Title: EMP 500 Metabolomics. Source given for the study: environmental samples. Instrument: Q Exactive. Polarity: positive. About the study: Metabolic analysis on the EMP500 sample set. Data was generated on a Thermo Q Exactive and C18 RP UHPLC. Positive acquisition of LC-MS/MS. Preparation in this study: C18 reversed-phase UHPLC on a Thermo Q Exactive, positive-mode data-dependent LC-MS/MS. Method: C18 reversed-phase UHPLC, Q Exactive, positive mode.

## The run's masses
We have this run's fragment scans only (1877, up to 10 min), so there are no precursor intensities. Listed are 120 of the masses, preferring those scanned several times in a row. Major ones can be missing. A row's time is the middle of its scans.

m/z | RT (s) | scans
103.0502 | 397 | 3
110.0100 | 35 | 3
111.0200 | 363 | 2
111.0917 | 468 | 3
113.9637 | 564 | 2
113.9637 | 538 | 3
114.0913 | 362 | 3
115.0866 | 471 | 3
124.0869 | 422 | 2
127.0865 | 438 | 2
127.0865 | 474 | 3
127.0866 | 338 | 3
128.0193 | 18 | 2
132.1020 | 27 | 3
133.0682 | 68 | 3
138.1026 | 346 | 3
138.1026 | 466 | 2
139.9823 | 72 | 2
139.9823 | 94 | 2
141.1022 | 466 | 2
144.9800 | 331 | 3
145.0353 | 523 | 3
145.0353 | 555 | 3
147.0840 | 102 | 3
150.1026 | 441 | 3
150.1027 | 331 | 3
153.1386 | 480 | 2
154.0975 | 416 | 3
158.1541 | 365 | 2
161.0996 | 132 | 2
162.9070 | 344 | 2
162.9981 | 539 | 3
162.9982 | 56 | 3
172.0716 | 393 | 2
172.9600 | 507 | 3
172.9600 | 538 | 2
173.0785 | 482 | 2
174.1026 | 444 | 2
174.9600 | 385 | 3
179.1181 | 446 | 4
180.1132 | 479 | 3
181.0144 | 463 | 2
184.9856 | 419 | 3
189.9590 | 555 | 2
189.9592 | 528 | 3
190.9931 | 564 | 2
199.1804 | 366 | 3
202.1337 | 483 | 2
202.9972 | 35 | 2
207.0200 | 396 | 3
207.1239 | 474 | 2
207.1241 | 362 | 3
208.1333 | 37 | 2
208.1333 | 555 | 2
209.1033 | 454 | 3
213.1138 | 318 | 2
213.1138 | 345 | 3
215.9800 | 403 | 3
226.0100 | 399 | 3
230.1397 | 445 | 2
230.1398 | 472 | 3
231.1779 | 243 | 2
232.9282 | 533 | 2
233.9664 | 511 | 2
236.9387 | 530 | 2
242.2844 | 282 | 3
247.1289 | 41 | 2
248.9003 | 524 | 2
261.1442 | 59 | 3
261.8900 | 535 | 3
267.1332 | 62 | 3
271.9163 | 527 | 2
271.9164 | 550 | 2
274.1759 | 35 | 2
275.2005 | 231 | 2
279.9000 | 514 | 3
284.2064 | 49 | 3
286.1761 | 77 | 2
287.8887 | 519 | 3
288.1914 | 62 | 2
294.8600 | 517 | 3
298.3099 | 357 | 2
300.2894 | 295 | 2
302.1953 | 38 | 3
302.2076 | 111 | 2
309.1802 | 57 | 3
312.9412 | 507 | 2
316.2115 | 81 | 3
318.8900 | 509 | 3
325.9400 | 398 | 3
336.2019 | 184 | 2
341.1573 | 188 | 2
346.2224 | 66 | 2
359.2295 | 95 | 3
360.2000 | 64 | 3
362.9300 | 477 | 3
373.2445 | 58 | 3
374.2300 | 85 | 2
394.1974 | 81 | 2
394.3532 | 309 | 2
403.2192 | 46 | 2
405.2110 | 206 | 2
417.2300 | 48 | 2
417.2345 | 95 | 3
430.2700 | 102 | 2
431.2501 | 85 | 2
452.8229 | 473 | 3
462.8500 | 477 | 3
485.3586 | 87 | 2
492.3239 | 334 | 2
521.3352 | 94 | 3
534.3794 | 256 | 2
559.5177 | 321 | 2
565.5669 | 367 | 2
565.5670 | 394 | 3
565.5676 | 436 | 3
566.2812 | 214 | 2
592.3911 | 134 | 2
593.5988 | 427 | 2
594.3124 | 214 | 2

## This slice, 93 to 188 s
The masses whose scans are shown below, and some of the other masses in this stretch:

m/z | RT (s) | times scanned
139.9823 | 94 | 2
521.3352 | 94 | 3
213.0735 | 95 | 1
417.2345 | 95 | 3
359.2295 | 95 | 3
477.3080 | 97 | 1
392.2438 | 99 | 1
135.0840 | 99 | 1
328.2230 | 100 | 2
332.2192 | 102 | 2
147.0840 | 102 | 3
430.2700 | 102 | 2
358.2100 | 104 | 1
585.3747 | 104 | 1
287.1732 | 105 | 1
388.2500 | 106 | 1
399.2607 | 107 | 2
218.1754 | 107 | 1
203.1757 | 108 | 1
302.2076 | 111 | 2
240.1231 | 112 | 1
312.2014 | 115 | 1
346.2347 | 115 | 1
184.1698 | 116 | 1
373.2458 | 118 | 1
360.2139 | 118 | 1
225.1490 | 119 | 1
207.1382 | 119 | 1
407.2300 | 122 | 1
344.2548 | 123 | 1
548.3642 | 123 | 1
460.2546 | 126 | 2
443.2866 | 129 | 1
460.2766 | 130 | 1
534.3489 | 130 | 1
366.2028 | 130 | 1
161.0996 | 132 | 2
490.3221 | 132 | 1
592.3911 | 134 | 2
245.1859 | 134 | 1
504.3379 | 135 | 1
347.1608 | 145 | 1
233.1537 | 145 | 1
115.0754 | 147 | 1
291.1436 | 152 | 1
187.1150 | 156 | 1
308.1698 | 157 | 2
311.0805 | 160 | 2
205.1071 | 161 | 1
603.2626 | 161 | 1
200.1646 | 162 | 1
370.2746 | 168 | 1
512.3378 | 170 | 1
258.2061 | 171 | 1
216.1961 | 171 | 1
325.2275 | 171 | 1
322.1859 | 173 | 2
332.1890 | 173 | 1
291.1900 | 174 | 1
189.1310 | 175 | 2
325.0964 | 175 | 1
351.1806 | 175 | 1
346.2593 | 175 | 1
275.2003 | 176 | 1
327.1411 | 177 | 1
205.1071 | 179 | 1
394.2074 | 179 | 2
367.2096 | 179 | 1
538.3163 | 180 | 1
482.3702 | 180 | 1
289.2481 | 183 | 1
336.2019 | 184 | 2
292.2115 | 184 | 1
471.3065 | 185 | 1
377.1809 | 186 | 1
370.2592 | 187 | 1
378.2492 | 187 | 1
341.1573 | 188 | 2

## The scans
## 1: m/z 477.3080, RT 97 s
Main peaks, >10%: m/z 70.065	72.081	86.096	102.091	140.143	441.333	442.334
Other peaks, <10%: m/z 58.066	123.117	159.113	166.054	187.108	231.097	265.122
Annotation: Neutral losses: HCl to 441.333. Small ions: 140.143 C9H18N+, 123.117 C9H15+, 86.096 C5H12N+, 72.081 C4H10N+, 70.065 C4H8N+. Possible markers: 86.096 (leucine or isoleucine immonium). No formula scored well. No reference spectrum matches.

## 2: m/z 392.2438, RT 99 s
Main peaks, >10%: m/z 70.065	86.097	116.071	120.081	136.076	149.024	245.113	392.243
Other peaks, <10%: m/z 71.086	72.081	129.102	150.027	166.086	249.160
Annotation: Small ions: 120.081 C8H10N+, 116.071 C5H10NO2+, 86.097 C5H12N+, 72.081 C4H10N+, 71.086 C5H11+, 70.065 C4H8N+. Possible markers: 120.081 (phenylalanine immonium), 86.097 (leucine or isoleucine immonium), 70.065 (proline immonium). No formula scored well. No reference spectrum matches.

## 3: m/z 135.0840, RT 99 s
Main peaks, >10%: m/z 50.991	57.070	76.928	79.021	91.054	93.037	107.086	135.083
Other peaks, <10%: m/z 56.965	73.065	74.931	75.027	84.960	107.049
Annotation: C6H15OS+; most likely C6H14OS as [M+H]+. No structure assigned.
Peak formulas, by exact mass: 50.991 H3OS+ | 57.070 C4H9+ | 73.065 C4H9O+ | 75.027 C3H7S+ | 79.021 C2H7OS+ | 93.037 C3H9OS+ | 135.083 C6H15OS+ (precursor)

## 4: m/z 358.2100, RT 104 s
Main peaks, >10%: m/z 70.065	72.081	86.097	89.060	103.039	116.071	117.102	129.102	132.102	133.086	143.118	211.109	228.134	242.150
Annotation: Small ions: 117.102 C5H13N2O+, 116.071 C5H10NO2+, 103.039 C4H7O3+, 89.060 C4H9O2+, 86.097 C5H12N+, 72.081 C4H10N+, 70.065 C4H8N+. Possible markers: 86.097 (leucine or isoleucine immonium), 70.065 (proline immonium). No formula scored well. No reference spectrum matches.

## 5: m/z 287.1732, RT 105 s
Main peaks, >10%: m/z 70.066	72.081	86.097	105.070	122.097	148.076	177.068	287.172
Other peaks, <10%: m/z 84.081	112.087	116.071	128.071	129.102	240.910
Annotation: C12H23N4O4+; most likely C12H22N4O4 as [M+H]+. No structure assigned. Likely class: Carboxylic acids and derivatives. This scan alone may not settle the call.
Peak formulas, by exact mass: 70.066 C4H8N+ | 72.081 C4H10N+ | 84.081 C5H10N+ | 86.097 C5H12N+ | 105.070 C8H9+ | 112.087 C5H10N3+ | 116.071 C5H10NO2+ | 122.097 C8H12N+ | 128.071 C6H10NO2+ | 129.102 C6H13N2O+ | 148.076 C9H10NO+ | 287.172 C12H23N4O4+ (precursor)

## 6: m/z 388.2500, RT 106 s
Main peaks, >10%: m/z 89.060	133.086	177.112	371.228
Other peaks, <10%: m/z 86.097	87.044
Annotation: Small ions: 89.060 C4H9O2+, 86.097 C5H12N+. Possible markers: 89.060 (polyethylene glycol unit). Formula candidates: C20H38NO4S+ 0.13. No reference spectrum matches.

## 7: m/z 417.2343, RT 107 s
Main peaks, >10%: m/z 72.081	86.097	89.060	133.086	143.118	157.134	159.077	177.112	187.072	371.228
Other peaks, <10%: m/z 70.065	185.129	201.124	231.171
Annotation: C18H33N4O7+; most likely C18H32N4O7 as [M+H]+. No structure assigned. This scan alone may not settle the call.
Peak formulas, by exact mass: 70.065 C4H8N+ | 72.081 C4H10N+ | 86.097 C5H12N+ | 89.060 C4H9O2+ | 133.086 C6H13O3+ | 143.118 C7H15N2O+ | 157.134 C8H17N2O+ | 159.077 C6H11N2O3+ | 177.112 C8H17O4+ | 185.129 C9H17N2O2+ | 187.072 C7H11N2O4+ | 201.124 C9H17N2O3+ | 231.171 C11H23N2O3+ | 371.228 C17H31N4O5+

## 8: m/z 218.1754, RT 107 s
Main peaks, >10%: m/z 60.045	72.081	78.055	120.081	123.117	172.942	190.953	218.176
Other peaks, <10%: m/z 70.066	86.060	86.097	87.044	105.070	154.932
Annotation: Ion formula probably C11H24NO3+.
Peak formulas, by exact mass: 60.045 C2H6NO+ | 70.066 C4H8N+ | 72.081 C4H10N+ | 78.055 C2H8NO2+ | 86.060 C4H8NO+ | 86.097 C5H12N+ | 87.044 C4H7O2+ | 105.070 C8H9+ | 120.081 C8H10N+ | 123.117 C9H15+ | 218.176 C11H24NO3+ (precursor)

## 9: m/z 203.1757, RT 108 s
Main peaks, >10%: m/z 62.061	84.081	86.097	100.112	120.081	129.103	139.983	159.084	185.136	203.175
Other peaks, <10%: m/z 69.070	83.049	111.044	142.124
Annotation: C10H23N2O2+; most likely C10H22N2O2 as [M+H]+. No structure assigned.
Peak formulas, by exact mass: 62.061 C2H8NO+ | 69.070 C5H9+ | 83.049 C5H7O+ | 84.081 C5H10N+ | 86.097 C5H12N+ | 100.112 C6H14N+ | 111.044 C6H7O2+ | 129.103 C6H13N2O+ | 203.175 C10H23N2O2+ (precursor)
Possible structures (probability): 0.07 2-(Diethylamino)ethyl methacrylate, C=C(C)C(=O)OCCN(CC)CC as [M+NH4]+ | 0.05 N-(3-hydroxypentyl)-N-pentylnitrous amide, CCCCCN(CCC(O)CC)N=O as [M+H]+ | 0.88 other

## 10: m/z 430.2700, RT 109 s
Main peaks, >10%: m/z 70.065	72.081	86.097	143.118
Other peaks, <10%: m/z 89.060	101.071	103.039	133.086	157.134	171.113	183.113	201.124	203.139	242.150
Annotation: Small ions: 103.039 C4H7O3+, 101.071 C4H9N2O+, 89.060 C4H9O2+, 86.097 C5H12N+, 72.081 C4H10N+, 70.065 C4H8N+. Possible markers: 86.097 (leucine or isoleucine immonium). Formula candidates: C24H36N3O4+ 0.38. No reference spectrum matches.

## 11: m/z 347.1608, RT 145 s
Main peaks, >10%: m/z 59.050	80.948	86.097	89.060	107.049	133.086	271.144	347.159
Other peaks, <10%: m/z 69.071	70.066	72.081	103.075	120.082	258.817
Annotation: Small ions: 120.082 C8H10N+, 89.060 C4H9O2+, 86.097 C5H12N+, 72.081 C4H10N+, 70.066 C4H8N+, 69.071 C5H9+, 59.050 C3H7O+. Possible markers: 89.060 (polyethylene glycol unit), 86.097 (leucine or isoleucine immonium). Formula candidates: C18H23N2O5+ 0.21. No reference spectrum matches.

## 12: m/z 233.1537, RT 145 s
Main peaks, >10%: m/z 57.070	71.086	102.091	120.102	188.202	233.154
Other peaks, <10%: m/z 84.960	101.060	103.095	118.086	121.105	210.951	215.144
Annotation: The ion is C15H21O2+. This scan alone may not settle the call.

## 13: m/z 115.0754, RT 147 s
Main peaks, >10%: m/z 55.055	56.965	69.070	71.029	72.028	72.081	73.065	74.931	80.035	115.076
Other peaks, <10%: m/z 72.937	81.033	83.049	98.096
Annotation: C6H11O2+; most likely C6H10O2 as [M+H]+. No structure assigned.

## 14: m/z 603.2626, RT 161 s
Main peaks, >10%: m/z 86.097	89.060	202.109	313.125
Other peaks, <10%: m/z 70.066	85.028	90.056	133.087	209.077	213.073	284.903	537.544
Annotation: Small ions: 133.087 C6H13O3+, 90.056 C3H8NO2+, 89.060 C4H9O2+, 86.097 C5H12N+, 85.028 C4H5O2+, 70.066 C4H8N+. Possible markers: 89.060 (polyethylene glycol unit). No formula scored well. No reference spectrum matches.

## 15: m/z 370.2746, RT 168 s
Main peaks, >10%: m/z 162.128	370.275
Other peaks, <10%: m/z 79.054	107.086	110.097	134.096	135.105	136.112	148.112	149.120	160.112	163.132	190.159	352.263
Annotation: The ion is C24H36NO2+.
Peak formulas, by exact mass: 79.054 C6H7+ | 107.086 C8H11+ | 110.097 C7H12N+ | 134.096 C9H12N+ | 136.112 C9H14N+ | 148.112 C10H14N+ | 149.120 C10H15N+• | 160.112 C11H14N+ | 162.128 C11H16N+ | 190.159 C13H20N+ | 352.263 C24H34NO+ | 370.275 C24H36NO2+ (precursor)

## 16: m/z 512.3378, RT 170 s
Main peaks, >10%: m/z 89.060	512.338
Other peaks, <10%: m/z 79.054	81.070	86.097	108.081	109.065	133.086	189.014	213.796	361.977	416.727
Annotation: Small ions: 133.086 C6H13O3+, 108.081 C7H10N+, 89.060 C4H9O2+, 86.097 C5H12N+, 81.070 C6H9+, 79.054 C6H7+. Possible markers: 133.086 (polyethylene glycol unit), 89.060 (polyethylene glycol unit), 86.097 (leucine or isoleucine immonium). No formula scored well. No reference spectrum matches.

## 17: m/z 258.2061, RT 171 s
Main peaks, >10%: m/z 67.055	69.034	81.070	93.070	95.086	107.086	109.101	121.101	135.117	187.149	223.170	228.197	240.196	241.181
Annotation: The ion is C14H28NO3+.
Peak formulas, by exact mass: 67.055 C5H7+ | 69.034 C4H5O+ | 81.070 C6H9+ | 93.070 C7H9+ | 95.086 C7H11+ | 107.086 C8H11+ | 109.101 C8H13+ | 121.101 C9H13+ | 135.117 C10H15+ | 187.149 C14H19+ | 223.170 C14H23O2+ | 228.197 C13H26NO2+ | 240.196 C14H26NO2+ | 241.181 C14H25O3+

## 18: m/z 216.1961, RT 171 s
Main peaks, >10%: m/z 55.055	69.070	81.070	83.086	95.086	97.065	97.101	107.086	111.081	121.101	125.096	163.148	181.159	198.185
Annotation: The ion is C12H26NO2+. Likely class: Fatty Acyls.
Peak formulas, by exact mass: 55.055 C4H7+ | 69.070 C5H9+ | 81.070 C6H9+ | 83.086 C6H11+ | 95.086 C7H11+ | 97.065 C6H9O+ | 97.101 C7H13+ | 107.086 C8H11+ | 111.081 C7H11O+ | 121.101 C9H13+ | 163.148 C12H19+ | 181.159 C12H21O+ | 198.185 C12H24NO+

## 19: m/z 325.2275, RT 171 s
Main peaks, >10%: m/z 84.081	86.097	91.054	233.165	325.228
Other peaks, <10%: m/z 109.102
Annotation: [M]+ of C21H29N2O, probably Denatonium, CC[N+](CC)(CC(=O)Nc1c(C)cccc1C)Cc1ccccc1. Likely class: Carboxylic acids and derivatives.
Peak formulas, by exact mass: 84.081 C5H10N+ | 86.097 C5H12N+ | 91.054 C7H7+ benzyl/tropylium | 109.102 C8H13+ | 233.165 C14H21N2O+ | 325.228 C21H29N2O+ (precursor)
Possible structures for C21H29N2O [M]+ (probability): 0.89 Denatonium, CC[N+](CC)(CC(=O)Nc1c(C)cccc1C)Cc1ccccc1 | 0.11 other

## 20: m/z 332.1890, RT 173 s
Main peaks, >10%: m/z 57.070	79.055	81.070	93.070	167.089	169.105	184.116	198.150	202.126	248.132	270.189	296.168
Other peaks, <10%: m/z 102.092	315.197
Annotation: C16H30NO4S+; most likely C16H29NO4S as [M+H]+. No structure assigned. Likely class: Carboxylic acids and derivatives.
Peak formulas, by exact mass: 57.070 C4H9+ | 79.055 C6H7+ | 81.070 C6H9+ | 93.070 C7H9+ | 102.092 C5H12NO+ | 167.089 C10H15S+ | 169.105 C10H17S+ | 184.116 C10H18NS+ | 198.150 C11H20NO2+ | 202.126 C10H20NOS+ | 248.132 C11H22NO3S+ | 270.189 C15H28NOS+ | 296.168 C16H26NO2S+

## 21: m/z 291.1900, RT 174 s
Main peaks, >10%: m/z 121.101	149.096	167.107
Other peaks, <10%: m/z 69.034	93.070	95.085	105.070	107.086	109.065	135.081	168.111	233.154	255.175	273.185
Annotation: Small ions: 121.101 C9H13+, 107.086 C8H11+, 95.085 C7H11+, 93.070 C7H9+, 69.034 C4H5O+. Formula candidates: C13H27N2O5+ 0.10. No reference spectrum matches.

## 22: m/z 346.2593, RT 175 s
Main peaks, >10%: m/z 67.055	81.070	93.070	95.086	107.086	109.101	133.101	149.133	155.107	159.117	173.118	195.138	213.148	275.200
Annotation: C18H36NO5+; most likely C18H32O5 as [M+NH4]+. No structure assigned. Likely class: Fatty Acyls.
Peak formulas, by exact mass: 67.055 C5H7+ | 81.070 C6H9+ | 93.070 C7H9+ | 95.086 C7H11+ | 107.086 C8H11+ | 109.101 C8H13+ | 133.101 C10H13+ | 149.133 C11H17+ | 155.107 C9H15O2+ | 159.117 C12H15+ | 173.118 C9H17O3+ | 213.148 C12H21O3+ | 275.200 C18H27O2+

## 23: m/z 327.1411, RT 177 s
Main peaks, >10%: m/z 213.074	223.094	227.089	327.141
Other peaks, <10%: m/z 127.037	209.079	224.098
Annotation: C14H24NaO7+; most likely C14H24O7 as [M+Na]+. No structure assigned.
Peak formulas, by exact mass: 127.037 C4H8NaO3+ | 209.079 C9H14NaO4+ | 213.074 C8H14NaO5+ | 223.094 C10H16NaO4+ | 227.089 C9H16NaO5+ | 327.141 C14H24NaO7+ (precursor)
Possible structures for C14H24O7 [M+Na]+ (probability): 0.23 CCOC(=O)CC(C)OC(=O)CC(C)OC(=O)CC(C)O | 0.03 6-[4-(4-hydroxybutanoyloxy)butanoyloxy]hexanoic acid, O=C(O)CCCCCOC(=O)CCCOC(=O)CCCO | 0.74 other

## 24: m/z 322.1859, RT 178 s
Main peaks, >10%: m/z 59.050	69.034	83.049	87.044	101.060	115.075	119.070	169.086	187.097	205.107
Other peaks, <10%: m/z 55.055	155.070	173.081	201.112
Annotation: Appears at about the same time as scan 23, and together they fit one molecule, C14H24O7, as [M+Na]+ there and [M+NH4]+ here. The ion is then C14H28NO7+.
Peak formulas, by exact mass: 55.055 C4H7+ | 59.050 C3H7O+ | 69.034 C4H5O+ | 83.049 C5H7O+ | 87.044 C4H7O2+ | 101.060 C5H9O2+ | 115.075 C6H11O2+ | 119.070 C5H11O3+ | 155.070 C8H11O3+ | 169.086 C9H13O3+ | 173.081 C8H13O4+ | 187.097 C9H15O4+ | 205.107 C9H17O5+
Possible structures for C14H24O7 [M+NH4]+ (probability): 0.14 COC(=O)CC(C)OC(=O)CC(C)OC(=O)CC(C)OC | 0.03 CCC(CC(=O)OC(C)CC(=O)OC)OC(=O)CC(C)O (in silico) | 0.83 other

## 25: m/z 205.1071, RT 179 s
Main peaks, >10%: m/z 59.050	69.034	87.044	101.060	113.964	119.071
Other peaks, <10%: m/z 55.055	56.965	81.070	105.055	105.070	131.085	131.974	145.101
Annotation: C9H17O5+; most likely C9H16O5 as [M+H]+. No structure assigned.
Peak formulas, by exact mass: 59.050 C3H7O+ | 69.034 C4H5O+ | 81.070 C6H9+ | 87.044 C4H7O2+ | 101.060 C5H9O2+ | 105.055 C4H9O3+ | 119.071 C5H11O3+
Possible structures for C9H16O5 [M+H]+ (probability): 0.11 [(2R)-4-methoxy-4-oxobutan-2-yl] (3R)-3-hydroxybutanoate, COC(=O)CC(C)OC(=O)CC(C)O (in silico) | 0.89 other

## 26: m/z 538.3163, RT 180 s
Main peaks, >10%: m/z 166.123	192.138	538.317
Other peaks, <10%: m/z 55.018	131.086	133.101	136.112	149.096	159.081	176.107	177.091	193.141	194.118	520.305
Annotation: Precursor ion composition C32H44NO6+; no structure assigned.
Peak formulas, by exact mass: 55.018 C3H3O+ | 131.086 C10H11+ | 133.101 C10H13+ | 136.112 C9H14N+ | 149.096 C10H13O+ | 159.081 C11H11O+ | 166.123 C10H16NO+ | 176.107 C11H14NO+ | 177.091 C11H13O2+ | 192.138 C12H18NO+ | 194.118 C11H16NO2+ | 520.305 C32H42NO5+ | 538.317 C32H44NO6+ (precursor)

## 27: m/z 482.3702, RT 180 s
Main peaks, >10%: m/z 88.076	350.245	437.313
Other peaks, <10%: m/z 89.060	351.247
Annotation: Neutral losses: C2H7N to 437.313. Small ions: 89.060 C4H9O2+, 88.076 C4H10NO+. Formula candidates: C24H52NO8+ 0.26. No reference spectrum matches.

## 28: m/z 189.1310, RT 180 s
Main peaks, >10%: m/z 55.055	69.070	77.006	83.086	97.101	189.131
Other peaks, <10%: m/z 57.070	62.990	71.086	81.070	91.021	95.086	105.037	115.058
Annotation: C10H21OS+; most likely C10H20OS as [M+H]+. No structure assigned.
Peak formulas, by exact mass: 55.055 C4H7+ | 57.070 C4H9+ | 62.990 CH3OS+ | 69.070 C5H9+ | 71.086 C5H11+ | 77.006 C2H5OS+ | 81.070 C6H9+ | 83.086 C6H11+ | 91.021 C3H7OS+ | 95.086 C7H11+ | 97.101 C7H13+ | 105.037 C4H9OS+ | 115.058 C6H11S+ | 189.131 C10H21OS+ (precursor)

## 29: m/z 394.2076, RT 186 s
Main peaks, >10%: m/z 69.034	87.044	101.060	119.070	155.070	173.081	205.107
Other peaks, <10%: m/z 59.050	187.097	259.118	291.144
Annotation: C17H32NO9+; most likely C17H28O9 as [M+NH4]+. No structure assigned. Likely class: Carboxylic acids and derivatives.
Peak formulas, by exact mass: 59.050 C3H7O+ | 69.034 C4H5O+ | 87.044 C4H7O2+ | 101.060 C5H9O2+ | 119.070 C5H11O3+ | 155.070 C8H11O3+ | 173.081 C8H13O4+ | 187.097 C9H15O4+ | 205.107 C9H17O5+ | 259.118 C12H19O6+ | 291.144 C13H23O7+
Possible structures for C17H28O9 [M+NH4]+ (probability): 0.18 COC(=O)CC(C)OC(=O)CC(C)OC(=O)CC(C)OC(=O)CC(C)O (in silico) | 0.82 other

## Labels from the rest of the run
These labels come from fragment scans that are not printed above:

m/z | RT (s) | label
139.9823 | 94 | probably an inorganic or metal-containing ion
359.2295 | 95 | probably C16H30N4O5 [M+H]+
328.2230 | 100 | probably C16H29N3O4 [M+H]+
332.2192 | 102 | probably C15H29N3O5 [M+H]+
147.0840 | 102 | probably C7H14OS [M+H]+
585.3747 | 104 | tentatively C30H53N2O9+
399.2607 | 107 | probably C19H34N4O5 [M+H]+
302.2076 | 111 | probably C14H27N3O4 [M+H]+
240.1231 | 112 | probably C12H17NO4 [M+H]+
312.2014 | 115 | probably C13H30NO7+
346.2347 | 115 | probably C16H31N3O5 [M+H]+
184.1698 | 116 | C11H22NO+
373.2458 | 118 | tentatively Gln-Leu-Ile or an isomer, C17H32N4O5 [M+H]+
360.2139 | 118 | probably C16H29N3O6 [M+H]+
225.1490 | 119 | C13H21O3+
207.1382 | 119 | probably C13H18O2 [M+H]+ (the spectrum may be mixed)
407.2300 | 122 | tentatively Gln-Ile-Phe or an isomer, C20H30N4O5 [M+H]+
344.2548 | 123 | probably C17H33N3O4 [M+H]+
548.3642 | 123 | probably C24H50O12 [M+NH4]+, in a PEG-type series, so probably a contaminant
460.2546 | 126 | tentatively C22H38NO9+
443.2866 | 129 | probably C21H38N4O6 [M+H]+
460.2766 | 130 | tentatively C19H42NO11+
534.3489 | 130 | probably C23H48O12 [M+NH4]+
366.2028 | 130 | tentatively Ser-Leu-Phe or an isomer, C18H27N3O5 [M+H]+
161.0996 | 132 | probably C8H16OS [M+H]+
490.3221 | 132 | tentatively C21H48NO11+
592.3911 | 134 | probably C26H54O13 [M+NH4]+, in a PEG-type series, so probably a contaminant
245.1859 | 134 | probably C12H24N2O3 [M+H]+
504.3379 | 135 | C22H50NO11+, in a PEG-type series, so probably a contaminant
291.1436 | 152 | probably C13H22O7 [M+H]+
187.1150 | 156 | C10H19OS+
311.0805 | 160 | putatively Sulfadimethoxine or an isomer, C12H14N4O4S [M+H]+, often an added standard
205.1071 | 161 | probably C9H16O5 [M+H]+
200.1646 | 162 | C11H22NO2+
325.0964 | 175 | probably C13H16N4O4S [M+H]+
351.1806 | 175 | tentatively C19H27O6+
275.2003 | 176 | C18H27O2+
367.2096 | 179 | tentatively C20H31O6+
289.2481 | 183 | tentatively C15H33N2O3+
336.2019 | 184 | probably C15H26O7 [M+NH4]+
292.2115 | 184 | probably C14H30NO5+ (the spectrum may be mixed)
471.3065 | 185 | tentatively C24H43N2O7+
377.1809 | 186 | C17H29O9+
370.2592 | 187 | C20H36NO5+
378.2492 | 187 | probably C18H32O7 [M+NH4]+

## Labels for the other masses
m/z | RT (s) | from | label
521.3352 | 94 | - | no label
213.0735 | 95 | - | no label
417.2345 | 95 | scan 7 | probably C18H32N4O7 [M+H]+
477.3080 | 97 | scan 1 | no label
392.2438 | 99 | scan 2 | no label
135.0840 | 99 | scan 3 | probably C6H14OS [M+H]+
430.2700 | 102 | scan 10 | no label
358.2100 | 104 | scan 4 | no label
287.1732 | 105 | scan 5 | probably C12H22N4O4 [M+H]+
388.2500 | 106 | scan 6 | no label
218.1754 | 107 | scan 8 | tentatively C11H24NO3+
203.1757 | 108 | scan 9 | probably C10H22N2O2 [M+H]+
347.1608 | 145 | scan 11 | no label
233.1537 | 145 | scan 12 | probably C15H21O2+
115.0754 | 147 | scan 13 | probably C6H10O2 [M+H]+
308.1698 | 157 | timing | probably [M+NH4]+ of the molecule that gives 291.1436 (C13H22O7)
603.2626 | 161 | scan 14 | no label
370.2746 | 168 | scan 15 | C24H36NO2+
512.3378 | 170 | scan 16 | no label
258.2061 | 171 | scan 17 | C14H28NO3+
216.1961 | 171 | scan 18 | C12H26NO2+
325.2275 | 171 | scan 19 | likely Denatonium, C21H29N2O [M]+, usually a lab contaminant
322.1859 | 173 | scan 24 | probably C14H24O7 [M+NH4]+
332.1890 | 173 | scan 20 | probably C16H29NO4S [M+H]+
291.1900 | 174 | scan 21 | no label
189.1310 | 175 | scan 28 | probably C10H20OS [M+H]+
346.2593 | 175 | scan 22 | probably C18H32O5 [M+NH4]+
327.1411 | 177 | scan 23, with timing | probably [M+Na]+ of the molecule that gives 322.1859 (C14H24O7)
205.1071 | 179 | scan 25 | probably C9H16O5 [M+H]+
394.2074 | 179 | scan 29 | probably C17H28O9 [M+NH4]+
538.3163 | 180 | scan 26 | C32H44NO6+
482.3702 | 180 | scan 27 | no label
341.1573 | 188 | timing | probably [M+Na]+ of the molecule that gives 336.2019 (C15H26O7)

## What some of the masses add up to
- At 152 s, 2 masses probably come from one molecule, C13H22O7: 291.1436 [M+H]+ and 308.1698 [M+NH4]+.
- At 173 s, 2 masses probably come from one molecule, C14H24O7: 322.1859 [M+NH4]+ and 327.1411 [M+Na]+.
- At 184 s, 2 masses probably come from one molecule, C15H26O7: 336.2019 [M+NH4]+ and 341.1573 [M+Na]+.